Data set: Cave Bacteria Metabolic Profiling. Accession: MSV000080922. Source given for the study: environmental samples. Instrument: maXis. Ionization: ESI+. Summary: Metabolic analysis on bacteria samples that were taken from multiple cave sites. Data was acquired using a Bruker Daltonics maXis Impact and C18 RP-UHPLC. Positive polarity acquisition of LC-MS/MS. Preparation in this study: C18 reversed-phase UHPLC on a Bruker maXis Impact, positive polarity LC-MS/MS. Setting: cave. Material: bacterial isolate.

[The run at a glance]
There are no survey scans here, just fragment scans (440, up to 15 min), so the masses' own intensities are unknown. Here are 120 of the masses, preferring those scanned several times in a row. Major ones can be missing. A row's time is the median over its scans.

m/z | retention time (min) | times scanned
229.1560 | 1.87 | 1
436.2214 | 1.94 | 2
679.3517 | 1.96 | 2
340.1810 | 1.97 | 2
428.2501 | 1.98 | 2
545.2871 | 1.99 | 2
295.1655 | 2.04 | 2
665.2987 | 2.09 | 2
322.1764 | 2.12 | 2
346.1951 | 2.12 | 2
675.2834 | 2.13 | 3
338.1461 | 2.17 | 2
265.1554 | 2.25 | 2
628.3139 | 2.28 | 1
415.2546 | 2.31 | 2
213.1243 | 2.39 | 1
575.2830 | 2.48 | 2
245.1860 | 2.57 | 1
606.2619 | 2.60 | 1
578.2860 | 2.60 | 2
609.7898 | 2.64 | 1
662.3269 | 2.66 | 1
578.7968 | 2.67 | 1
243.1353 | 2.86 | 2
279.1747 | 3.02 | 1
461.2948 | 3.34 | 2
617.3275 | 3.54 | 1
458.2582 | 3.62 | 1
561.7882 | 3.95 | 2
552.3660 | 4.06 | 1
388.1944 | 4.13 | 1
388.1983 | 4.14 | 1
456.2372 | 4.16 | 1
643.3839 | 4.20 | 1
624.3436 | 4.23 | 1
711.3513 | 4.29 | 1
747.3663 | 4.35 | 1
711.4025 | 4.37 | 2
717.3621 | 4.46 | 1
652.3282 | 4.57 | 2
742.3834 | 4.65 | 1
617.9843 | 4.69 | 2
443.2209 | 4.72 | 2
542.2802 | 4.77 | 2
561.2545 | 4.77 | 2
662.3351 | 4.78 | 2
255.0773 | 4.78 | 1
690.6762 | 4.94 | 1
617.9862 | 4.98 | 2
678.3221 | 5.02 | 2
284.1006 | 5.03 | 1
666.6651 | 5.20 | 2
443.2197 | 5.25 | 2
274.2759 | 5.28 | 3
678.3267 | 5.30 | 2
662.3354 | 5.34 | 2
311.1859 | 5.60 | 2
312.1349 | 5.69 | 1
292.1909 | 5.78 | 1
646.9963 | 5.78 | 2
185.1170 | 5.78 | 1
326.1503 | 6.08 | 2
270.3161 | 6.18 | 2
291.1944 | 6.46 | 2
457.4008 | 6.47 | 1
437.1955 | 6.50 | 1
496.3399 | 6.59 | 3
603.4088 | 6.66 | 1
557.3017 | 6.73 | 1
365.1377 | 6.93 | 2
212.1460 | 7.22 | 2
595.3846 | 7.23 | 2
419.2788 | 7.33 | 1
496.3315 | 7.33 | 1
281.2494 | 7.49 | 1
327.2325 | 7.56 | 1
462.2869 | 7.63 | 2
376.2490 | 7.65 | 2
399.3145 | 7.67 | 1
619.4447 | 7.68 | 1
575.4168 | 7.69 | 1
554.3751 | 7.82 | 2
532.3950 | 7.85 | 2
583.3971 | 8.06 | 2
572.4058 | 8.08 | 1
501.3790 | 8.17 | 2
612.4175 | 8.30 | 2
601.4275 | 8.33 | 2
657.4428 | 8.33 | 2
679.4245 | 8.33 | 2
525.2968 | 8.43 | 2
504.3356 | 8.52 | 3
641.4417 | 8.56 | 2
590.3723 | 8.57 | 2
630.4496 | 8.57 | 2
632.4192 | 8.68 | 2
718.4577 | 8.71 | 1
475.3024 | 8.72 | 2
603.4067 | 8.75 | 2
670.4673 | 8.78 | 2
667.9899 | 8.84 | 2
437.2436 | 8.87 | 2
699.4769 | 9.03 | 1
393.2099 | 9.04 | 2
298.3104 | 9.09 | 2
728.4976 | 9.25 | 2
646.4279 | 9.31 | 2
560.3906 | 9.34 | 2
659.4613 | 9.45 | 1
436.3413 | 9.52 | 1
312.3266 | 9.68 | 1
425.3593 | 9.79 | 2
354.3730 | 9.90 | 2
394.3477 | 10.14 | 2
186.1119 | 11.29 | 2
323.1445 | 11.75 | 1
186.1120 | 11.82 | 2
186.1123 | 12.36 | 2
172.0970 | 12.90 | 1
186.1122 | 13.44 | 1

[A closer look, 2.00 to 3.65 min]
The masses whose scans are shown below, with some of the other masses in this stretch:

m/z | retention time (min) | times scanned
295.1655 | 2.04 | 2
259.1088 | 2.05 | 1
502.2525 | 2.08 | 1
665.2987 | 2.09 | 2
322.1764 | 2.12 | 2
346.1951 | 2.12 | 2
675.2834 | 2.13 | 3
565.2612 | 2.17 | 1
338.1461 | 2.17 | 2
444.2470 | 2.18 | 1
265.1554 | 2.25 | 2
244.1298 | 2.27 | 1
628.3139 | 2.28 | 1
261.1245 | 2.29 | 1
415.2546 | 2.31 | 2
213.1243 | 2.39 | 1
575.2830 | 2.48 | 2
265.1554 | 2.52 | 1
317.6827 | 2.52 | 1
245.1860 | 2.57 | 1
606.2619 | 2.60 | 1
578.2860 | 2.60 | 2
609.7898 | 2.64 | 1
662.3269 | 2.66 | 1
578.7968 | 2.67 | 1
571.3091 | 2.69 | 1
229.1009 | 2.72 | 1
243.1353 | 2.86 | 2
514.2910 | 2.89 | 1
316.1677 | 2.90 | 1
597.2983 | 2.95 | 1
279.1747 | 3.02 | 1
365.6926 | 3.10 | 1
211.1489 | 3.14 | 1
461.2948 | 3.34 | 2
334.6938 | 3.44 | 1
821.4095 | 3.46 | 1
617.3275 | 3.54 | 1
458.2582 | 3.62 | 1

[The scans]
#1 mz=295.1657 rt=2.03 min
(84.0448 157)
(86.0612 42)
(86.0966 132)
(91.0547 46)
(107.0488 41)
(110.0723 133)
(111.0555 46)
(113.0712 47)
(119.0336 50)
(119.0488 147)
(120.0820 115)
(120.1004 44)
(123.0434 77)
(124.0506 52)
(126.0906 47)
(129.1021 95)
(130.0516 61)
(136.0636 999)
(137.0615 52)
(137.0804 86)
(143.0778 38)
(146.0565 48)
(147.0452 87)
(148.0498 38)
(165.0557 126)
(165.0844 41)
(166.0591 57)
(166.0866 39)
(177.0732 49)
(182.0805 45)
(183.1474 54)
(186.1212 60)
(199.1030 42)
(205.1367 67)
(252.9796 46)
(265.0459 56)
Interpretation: C15H23N2O4+; most likely C15H22N2O4 as [M+H]+. No structure assigned. (p = 0.80). Likely class: Carboxylic acids and derivatives. A better scan would help confirm this.
Peak formulas, by exact mass:
84.0448 C4H6NO+
86.0612 C4H8NO+
86.0966 C5H12N+
91.0547 C7H7+
107.0488 C7H7O+
111.0555 C5H7N2O+
113.0712 C5H9N2O+
119.0336 C4H7O4+
119.0488 C8H7O+
120.0820 C8H10N+
120.1004 C5H14NO2+
123.0434 C7H7O2+
126.0906 C7H12NO+
129.1021 C6H13N2O+
130.0516 C5H8NO3+
137.0615 C8H9O2+
137.0804 C5H13O4+
147.0452 C9H7O2+
165.0557 C9H9O3+
182.0805 C9H12NO3+
183.1474 C10H19N2O+
Ranked candidates for C15H22N2O4 [M+H]+:
2-(6-aminohexanoylamino)-3-(4-hydroxyphenyl)propanoic acid, NCCCCCC(=O)NC(Cc1ccc(O)cc1)C(=O)O: 25%
H-Leu-Tyr-OH, CC(C)CC(N)C(=O)NC(Cc1ccc(O)cc1)C(=O)O: 10%
Ile-Tyr, CCC(C)C(N)C(=O)NC(Cc1ccc(O)cc1)C(=O)O: 8%
not listed: 57%

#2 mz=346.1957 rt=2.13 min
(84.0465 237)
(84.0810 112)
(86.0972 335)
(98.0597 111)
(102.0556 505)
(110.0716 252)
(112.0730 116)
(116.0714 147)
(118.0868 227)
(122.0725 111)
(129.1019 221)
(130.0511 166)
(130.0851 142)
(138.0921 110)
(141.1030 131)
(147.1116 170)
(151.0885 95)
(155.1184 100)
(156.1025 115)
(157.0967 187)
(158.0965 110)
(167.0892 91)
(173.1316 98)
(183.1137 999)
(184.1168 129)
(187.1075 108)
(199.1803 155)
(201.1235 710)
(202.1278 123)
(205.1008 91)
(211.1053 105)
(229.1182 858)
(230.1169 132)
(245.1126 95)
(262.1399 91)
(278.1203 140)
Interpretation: [M+H]+ of C15H27N3O6; a weak lead is Glu-Val-Val, CC(C)C(NC(=O)C(NC(=O)C(N)CCC(=O)O)C(C)C)C(=O)O or something close to it. (p = 0.51).
Peak formulas, by exact mass:
84.0810 C5H10N+
86.0972 C5H12N+
98.0597 C5H8NO+
102.0556 C4H8NO2+
110.0716 C5H8N3+
116.0714 C5H10NO2+
118.0868 C5H12NO2+
129.1019 C6H13N2O+
130.0511 C5H8NO3+
130.0851 C6H12NO2+
138.0921 C8H12NO+
141.1030 C7H13N2O+
147.1116 C6H15N2O2+
151.0885 C8H11N2O+
155.1184 C8H15N2O+
156.1025 C8H14NO2+
157.0967 C7H13N2O2+
158.0965 C11H12N+
173.1316 C13H17+
183.1137 C9H15N2O2+
187.1075 C8H15N2O3+
199.1803 C11H23N2O+
201.1235 C9H17N2O3+
229.1182 C10H17N2O4+
230.1169 C14H16NO2+
245.1126 C10H17N2O5+
262.1399 C10H20N3O5+ (loss of C5H8O)
Ranked candidates for C15H27N3O6 [M+H]+:
Glu-Val-Val, CC(C)C(NC(=O)C(NC(=O)C(N)CCC(=O)O)C(C)C)C(=O)O: 37%
not listed: 63%

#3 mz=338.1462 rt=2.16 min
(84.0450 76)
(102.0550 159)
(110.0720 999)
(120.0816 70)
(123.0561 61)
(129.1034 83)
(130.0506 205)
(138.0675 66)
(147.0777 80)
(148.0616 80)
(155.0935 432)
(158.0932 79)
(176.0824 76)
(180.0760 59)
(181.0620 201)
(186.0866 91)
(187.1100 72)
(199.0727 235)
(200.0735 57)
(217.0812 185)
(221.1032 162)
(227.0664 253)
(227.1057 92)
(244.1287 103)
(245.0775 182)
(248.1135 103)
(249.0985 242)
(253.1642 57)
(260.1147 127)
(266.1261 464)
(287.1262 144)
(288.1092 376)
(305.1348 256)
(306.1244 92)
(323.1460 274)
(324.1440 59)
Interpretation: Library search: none. Formula: undetermined. Fragments with one fitting formula: 102.0550 C4H8NO2+, 84.0450 C4H6NO+.

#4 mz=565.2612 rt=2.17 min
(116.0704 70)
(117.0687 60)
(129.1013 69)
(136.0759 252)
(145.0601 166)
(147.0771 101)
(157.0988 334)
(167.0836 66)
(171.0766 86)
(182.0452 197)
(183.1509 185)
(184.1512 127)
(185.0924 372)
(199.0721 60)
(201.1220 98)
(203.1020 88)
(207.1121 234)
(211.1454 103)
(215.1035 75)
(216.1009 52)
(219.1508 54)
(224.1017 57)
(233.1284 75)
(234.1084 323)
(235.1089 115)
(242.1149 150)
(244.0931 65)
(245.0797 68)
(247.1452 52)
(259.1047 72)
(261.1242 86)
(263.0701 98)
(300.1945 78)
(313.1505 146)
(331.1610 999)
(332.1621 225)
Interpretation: C25H37N6O9+; most likely C25H36N6O9 as [M+H]+. No structure assigned. (p = 0.82).
Peak formulas, by exact mass:
116.0704 C5H10NO2+
117.0687 C9H9+
129.1013 C6H13N2O+
136.0759 C8H10NO+
145.0601 C5H9N2O3+
147.0771 C5H11N2O3+
157.0988 C7H13N2O2+
167.0836 C8H11N2O2+
171.0766 C7H11N2O3+
183.1509 C10H19N2O+
185.0924 C8H13N2O3+
207.1121 C11H15N2O2+
211.1454 C11H19N2O2+
216.1009 C13H14NO2+
219.1508 C13H19N2O+
233.1284 C13H17N2O2+
234.1084 C8H16N3O5+
244.0931 C9H14N3O5+
247.1452 C14H19N2O2+
261.1242 C14H17N2O3+
Ranked candidates for C25H36N6O9 [M+H]+:
CC(N)C(=O)NC(Cc1ccc(O)cc1)C(=O)N1CCCC1C(=O)NC(CO)C(=O)NCC(=O)NC(C)C(=O)O (in silico): 11%
not listed: 89%

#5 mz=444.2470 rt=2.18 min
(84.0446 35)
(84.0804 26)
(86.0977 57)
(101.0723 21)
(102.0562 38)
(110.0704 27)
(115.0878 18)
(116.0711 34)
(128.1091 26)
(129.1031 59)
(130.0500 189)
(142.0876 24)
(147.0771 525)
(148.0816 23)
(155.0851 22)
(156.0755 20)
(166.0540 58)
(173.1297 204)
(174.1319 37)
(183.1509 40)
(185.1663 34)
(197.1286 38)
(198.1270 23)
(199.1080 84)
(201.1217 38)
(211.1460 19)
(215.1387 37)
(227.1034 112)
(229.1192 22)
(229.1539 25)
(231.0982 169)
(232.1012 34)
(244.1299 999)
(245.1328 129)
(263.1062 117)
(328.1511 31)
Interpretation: C19H34N5O7+; most likely C19H33N5O7 as [M+H]+. No structure assigned. A better scan would help confirm this. (p = 0.82).
Peak formulas, by exact mass:
86.0977 C5H12N+
129.1031 C6H13N2O+
130.0500 C5H8NO3+
147.0771 C5H11N2O3+
173.1297 C8H17N2O2+
199.1080 C9H15N2O3+
227.1034 C10H15N2O4+
231.0982 C9H15N2O5+
244.1299 C10H18N3O4+

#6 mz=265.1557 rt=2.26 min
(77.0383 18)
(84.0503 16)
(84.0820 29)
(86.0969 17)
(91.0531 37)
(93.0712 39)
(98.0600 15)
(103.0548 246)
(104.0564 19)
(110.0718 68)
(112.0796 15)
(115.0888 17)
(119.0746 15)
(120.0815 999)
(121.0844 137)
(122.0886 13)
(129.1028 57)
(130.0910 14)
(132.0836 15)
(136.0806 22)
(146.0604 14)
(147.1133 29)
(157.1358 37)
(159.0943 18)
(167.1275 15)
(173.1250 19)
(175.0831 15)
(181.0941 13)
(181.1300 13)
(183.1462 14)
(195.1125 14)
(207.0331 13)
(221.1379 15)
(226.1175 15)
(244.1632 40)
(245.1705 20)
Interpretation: [M+H]+ of C14H20N2O3; a weak lead is Phenylalanylvaline, CC(C)C(NC(=O)C(N)Cc1ccccc1)C(=O)O or something close to it. (p = 0.64). Likely class: Carboxylic acids and derivatives.
Peak formulas, by exact mass:
103.0548 C8H7+
120.0815 C8H10N+
129.1028 C6H13N2O+

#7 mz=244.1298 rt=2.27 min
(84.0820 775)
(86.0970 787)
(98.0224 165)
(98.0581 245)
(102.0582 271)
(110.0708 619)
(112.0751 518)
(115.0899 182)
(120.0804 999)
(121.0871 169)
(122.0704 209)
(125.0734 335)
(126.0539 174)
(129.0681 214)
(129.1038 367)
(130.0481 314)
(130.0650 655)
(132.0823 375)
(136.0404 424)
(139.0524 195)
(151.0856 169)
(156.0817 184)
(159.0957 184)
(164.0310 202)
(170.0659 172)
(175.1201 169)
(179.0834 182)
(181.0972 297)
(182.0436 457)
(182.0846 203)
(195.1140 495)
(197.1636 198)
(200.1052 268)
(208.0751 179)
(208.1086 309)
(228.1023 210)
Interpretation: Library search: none. Tentative formulas, best first: C10H18N3O4+ 0.34. Neutral losses: 2 H2O to 208.1086. Fragments with one fitting formula: 86.0970 C5H12N+, 84.0820 C5H10N+. Possible markers: 86.0970 (leucine or isoleucine immonium), 84.0820 (lysine or pipecolate immonium).

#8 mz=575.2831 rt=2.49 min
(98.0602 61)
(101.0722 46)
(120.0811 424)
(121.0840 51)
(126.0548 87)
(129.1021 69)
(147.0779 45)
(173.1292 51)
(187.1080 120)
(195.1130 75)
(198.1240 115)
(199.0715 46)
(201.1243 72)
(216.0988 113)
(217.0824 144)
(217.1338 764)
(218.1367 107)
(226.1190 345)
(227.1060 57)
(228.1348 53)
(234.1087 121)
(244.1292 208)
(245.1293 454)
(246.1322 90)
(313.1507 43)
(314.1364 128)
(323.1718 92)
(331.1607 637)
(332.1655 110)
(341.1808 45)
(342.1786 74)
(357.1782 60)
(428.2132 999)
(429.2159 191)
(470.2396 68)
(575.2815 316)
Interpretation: Likely NC(=O)CCC(NC(=O)C1CCCN1C(=O)C1CCCN1C(=O)C(N)Cc1ccccc1)C(=O)NC(CO)C(=O)O or a close isomer (C27H38N6O8, [M+H]+). (p = 0.76). Likely class: Polypeptides.
Peak formulas, by exact mass:
98.0602 C5H8NO+
101.0722 C4H9N2O+
120.0811 C8H10N+
126.0548 C6H8NO2+
129.1021 C6H13N2O+
147.0779 C5H11N2O3+
173.1292 C8H17N2O2+
187.1080 C8H15N2O3+
195.1130 C10H15N2O2+
198.1240 C9H16N3O2+
201.1243 C9H17N2O3+
216.0988 C8H14N3O4+
217.1338 C13H17N2O+
226.1190 C10H16N3O3+
228.1348 C10H18N3O3+
234.1087 C8H16N3O5+
244.1292 C10H18N3O4+
245.1293 C14H17N2O2+
313.1507 C13H21N4O5+
470.2396 C24H32N5O5+
575.2815 C27H39N6O8+ precursor

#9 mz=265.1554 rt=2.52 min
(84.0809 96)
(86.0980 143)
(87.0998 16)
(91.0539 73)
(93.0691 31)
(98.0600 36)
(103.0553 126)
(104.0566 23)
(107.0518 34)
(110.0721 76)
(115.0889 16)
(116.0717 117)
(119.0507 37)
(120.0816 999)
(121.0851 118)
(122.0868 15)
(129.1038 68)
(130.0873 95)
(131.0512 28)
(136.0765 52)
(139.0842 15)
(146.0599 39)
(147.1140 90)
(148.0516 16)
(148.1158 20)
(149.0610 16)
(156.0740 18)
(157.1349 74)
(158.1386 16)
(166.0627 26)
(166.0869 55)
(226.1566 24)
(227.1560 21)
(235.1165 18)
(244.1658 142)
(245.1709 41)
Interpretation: Likely Phenylalanylvaline, CC(C)C(NC(=O)C(N)Cc1ccccc1)C(=O)O or a close isomer (C14H20N2O3, [M+H]+). (p = 0.87).
Peak formulas, by exact mass:
84.0809 C5H10N+
86.0980 C5H12N+
91.0539 C7H7+
103.0553 C8H7+
116.0717 C5H10NO2+
120.0816 C8H10N+
129.1038 C6H13N2O+
130.0873 C6H12NO2+
136.0765 C8H10NO+
147.1140 C6H15N2O2+
157.1349 C8H17N2O+
166.0869 C9H12NO2+ (loss of C5H9NO)

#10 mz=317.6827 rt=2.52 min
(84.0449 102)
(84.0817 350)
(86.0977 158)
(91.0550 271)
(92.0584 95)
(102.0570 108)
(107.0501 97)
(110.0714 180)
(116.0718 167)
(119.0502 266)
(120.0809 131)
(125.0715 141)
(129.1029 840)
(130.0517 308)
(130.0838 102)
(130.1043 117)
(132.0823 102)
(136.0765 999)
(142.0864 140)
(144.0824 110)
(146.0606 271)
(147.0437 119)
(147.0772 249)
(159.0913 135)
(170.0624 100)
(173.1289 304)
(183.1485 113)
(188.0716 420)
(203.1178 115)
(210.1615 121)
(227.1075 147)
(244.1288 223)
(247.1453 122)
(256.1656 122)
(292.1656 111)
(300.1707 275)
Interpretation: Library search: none. Formula: undetermined. Fragments with one fitting formula: 116.0718 C5H10NO2+, 86.0977 C5H12N+, 84.0817 C5H10N+. Possible markers: 86.0977 (leucine or isoleucine immonium), 84.0817 (lysine or pipecolate immonium).

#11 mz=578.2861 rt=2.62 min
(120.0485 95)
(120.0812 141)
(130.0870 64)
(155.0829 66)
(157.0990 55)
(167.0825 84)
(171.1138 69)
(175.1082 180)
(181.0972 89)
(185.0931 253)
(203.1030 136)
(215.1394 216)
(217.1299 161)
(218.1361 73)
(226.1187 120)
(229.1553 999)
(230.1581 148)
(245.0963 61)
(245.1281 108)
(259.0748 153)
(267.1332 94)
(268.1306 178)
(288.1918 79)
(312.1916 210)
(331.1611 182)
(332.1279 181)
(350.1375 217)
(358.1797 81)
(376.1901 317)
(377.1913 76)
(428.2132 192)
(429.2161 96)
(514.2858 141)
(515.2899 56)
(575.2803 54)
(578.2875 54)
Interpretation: C24H44N5O9S+; most likely C24H43N5O9S as [M+H]+. No structure assigned. (p = 0.85).
Peak formulas, by exact mass:
120.0485 C4H10NOS+
120.0812 C8H10N+
130.0870 C6H12NO2+
155.0829 C7H11N2O2+
157.0990 C7H13N2O2+
167.0825 C8H11N2O2+
171.1138 C8H15N2O2+
175.1082 C7H15N2O3+
181.0972 C9H13N2O2+
185.0931 C8H13N2O3+
203.1030 C8H15N2O4+
215.1394 C10H19N2O3+
217.1299 C8H17N4O3+
226.1187 C10H16N3O3+
229.1553 C11H21N2O3+
245.1281 C14H17N2O2+
288.1918 C13H26N3O4+
332.1279 C13H22N3O5S+
578.2875 C24H44N5O9S+ precursor

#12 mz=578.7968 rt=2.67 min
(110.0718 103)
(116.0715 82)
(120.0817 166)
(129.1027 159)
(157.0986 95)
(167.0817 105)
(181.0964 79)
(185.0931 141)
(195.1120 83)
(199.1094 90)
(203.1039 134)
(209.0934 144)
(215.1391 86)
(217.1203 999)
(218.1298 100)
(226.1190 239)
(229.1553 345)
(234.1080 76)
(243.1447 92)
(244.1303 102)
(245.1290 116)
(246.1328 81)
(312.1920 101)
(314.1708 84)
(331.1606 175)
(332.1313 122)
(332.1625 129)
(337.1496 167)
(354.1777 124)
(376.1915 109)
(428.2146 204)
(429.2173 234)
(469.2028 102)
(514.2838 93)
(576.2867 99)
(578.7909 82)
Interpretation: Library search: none. Formula: undetermined. Fragments with one fitting formula: 116.0715 C5H10NO2+.

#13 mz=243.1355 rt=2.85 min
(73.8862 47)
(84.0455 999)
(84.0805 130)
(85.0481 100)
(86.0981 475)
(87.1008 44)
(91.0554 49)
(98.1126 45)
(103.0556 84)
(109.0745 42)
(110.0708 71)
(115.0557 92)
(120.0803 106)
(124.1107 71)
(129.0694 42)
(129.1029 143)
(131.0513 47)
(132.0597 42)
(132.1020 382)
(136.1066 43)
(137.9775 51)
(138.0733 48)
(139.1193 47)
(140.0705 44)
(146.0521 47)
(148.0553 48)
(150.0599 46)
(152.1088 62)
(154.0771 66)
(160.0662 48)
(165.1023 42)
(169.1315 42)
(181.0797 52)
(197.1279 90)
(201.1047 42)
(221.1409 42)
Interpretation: C11H19N2O4+; most likely C11H18N2O4 as [M+H]+. No structure assigned. (p = 0.72). Likely class: Carboxylic acids and derivatives. A better scan would help confirm this.
Peak formulas, by exact mass:
84.0455 C4H6NO+
84.0805 C5H10N+
86.0981 C5H12N+
91.0554 C7H7+
103.0556 C8H7+
109.0745 C6H9N2+
115.0557 C9H7+
120.0803 C8H10N+
124.1107 C8H14N+
129.0694 C10H9+
129.1029 C6H13N2O+
132.1020 C6H14NO2+
140.0705 C7H10NO2+
152.1088 C9H14NO+ (loss of C2H5NO3)
165.1023 C9H13N2O+ (loss of C2H6O3)
197.1279 C10H17N2O2+ (loss of CH2O2)
Ranked candidates for C11H18N2O4 [M+H]+:
Pyroglutamylleucine, CC(C)CC(NC(=O)C1CCC(=O)N1)C(=O)O: 10%
PyroglutamylIsoleucine, CCC(C)C(NC(=O)C1CCC(=O)N1)C(=O)O: 3%
not listed: 87%

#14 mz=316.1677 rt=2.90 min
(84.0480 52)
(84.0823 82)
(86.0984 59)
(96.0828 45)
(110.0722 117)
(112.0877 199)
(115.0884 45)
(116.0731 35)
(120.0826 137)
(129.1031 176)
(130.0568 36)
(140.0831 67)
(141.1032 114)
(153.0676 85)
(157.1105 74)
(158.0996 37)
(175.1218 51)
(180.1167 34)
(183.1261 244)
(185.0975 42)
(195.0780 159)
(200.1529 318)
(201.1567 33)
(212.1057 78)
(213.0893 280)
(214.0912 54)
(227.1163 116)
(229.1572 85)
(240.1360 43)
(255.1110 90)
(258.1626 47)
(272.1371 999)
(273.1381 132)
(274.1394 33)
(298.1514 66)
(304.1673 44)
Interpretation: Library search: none. Tentative formulas, best first: C17H22N3O3+ 0.11. Fragments with one fitting formula: 84.0823 C5H10N+.

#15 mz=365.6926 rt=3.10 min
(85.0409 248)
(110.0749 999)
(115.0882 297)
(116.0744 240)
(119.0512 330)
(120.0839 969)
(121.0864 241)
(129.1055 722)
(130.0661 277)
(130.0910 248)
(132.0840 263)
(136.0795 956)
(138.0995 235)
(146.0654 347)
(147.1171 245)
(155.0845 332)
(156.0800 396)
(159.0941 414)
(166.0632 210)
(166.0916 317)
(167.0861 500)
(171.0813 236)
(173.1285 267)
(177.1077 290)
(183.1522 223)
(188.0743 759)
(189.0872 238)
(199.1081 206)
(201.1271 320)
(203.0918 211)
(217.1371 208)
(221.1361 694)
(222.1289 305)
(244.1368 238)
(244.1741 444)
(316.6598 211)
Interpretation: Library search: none. Formula: undetermined. Fragments with one fitting formula: 115.0882 C5H11N2O+, 85.0409 C3H5N2O+.

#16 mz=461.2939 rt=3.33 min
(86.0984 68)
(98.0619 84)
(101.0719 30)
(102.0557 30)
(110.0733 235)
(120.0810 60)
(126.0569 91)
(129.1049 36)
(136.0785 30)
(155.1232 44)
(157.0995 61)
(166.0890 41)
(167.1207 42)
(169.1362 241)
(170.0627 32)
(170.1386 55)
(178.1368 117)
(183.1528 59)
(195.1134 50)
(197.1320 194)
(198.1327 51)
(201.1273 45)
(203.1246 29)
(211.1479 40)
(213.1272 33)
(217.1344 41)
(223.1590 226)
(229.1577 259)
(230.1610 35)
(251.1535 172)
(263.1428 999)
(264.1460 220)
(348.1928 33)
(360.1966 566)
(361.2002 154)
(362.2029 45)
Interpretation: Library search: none. Formula: undetermined. Fragments with one fitting formula: 126.0569 C6H8NO2+, 98.0619 C5H8NO+, 86.0984 C5H12N+.

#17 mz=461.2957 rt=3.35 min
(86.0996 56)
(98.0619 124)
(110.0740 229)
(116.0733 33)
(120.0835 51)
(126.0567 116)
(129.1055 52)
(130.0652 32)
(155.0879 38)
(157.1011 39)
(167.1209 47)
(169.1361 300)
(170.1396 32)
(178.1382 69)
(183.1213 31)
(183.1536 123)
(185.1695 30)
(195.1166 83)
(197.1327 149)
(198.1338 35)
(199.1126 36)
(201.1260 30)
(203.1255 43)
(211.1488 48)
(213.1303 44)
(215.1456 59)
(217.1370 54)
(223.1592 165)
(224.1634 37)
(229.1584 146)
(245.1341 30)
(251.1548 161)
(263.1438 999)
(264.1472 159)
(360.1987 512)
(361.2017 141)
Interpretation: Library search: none. Formula: undetermined. Fragments with one fitting formula: 126.0567 C6H8NO2+, 98.0619 C5H8NO+.

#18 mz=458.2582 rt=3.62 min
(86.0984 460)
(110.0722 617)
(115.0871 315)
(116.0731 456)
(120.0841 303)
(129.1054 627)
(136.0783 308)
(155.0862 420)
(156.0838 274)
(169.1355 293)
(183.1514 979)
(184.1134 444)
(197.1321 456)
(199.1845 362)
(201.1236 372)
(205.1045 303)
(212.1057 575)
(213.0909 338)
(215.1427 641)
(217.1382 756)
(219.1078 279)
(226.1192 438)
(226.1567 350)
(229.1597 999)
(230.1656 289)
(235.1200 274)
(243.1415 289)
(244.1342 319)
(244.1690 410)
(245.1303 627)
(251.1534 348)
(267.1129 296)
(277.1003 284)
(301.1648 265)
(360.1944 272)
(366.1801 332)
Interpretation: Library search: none. Formula: undetermined. Fragments with one fitting formula: 169.1355 C9H17N2O+, 115.0871 C5H11N2O+, 86.0984 C5H12N+. Possible markers: 86.0984 (leucine or isoleucine immonium).

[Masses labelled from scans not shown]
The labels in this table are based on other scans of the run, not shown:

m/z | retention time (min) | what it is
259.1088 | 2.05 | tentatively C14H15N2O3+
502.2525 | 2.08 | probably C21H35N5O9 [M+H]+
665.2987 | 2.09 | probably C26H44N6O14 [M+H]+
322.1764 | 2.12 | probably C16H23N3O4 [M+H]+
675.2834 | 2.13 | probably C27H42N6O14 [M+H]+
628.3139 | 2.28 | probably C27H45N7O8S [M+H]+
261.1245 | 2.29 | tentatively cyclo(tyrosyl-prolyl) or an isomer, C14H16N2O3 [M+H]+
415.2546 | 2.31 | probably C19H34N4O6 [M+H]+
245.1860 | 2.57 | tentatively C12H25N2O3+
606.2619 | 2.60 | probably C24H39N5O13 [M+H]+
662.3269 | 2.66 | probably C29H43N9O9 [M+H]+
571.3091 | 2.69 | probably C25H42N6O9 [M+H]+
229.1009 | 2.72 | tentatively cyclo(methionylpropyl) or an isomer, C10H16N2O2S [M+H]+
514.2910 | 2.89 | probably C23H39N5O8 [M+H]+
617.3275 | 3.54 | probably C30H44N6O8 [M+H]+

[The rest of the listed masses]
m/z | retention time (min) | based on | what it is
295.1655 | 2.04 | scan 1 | probably C15H22N2O4 [M+H]+
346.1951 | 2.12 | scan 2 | tentatively Glu-Val-Val or an isomer, C15H27N3O6 [M+H]+
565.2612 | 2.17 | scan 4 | probably C25H36N6O9 [M+H]+
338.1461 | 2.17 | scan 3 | unassigned
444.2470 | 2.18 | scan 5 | probably C19H33N5O7 [M+H]+
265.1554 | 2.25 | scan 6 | tentatively Phenylalanylvaline or an isomer, C14H20N2O3 [M+H]+
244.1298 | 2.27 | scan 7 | unassigned
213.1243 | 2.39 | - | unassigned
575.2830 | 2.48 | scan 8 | likely NC(=O)CCC(NC(=O)C1CCCN1C(=O)C1CCCN1C(=O)C(N)Cc1ccccc1)C(=O)NC(CO)C(=O)O or an isomer, C27H38N6O8 [M+H]+
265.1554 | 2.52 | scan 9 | likely Phenylalanylvaline or an isomer, C14H20N2O3 [M+H]+
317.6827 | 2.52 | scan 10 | unassigned
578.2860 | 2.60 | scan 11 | probably C24H43N5O9S [M+H]+
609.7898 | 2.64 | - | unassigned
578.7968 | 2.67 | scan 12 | unassigned
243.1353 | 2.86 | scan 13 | probably C11H18N2O4 [M+H]+
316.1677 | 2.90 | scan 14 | unassigned
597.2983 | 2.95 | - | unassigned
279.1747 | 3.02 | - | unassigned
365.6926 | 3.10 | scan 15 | unassigned
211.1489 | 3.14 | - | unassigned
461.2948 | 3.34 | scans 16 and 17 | unassigned
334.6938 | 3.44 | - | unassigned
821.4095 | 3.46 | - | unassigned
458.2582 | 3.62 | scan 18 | unassigned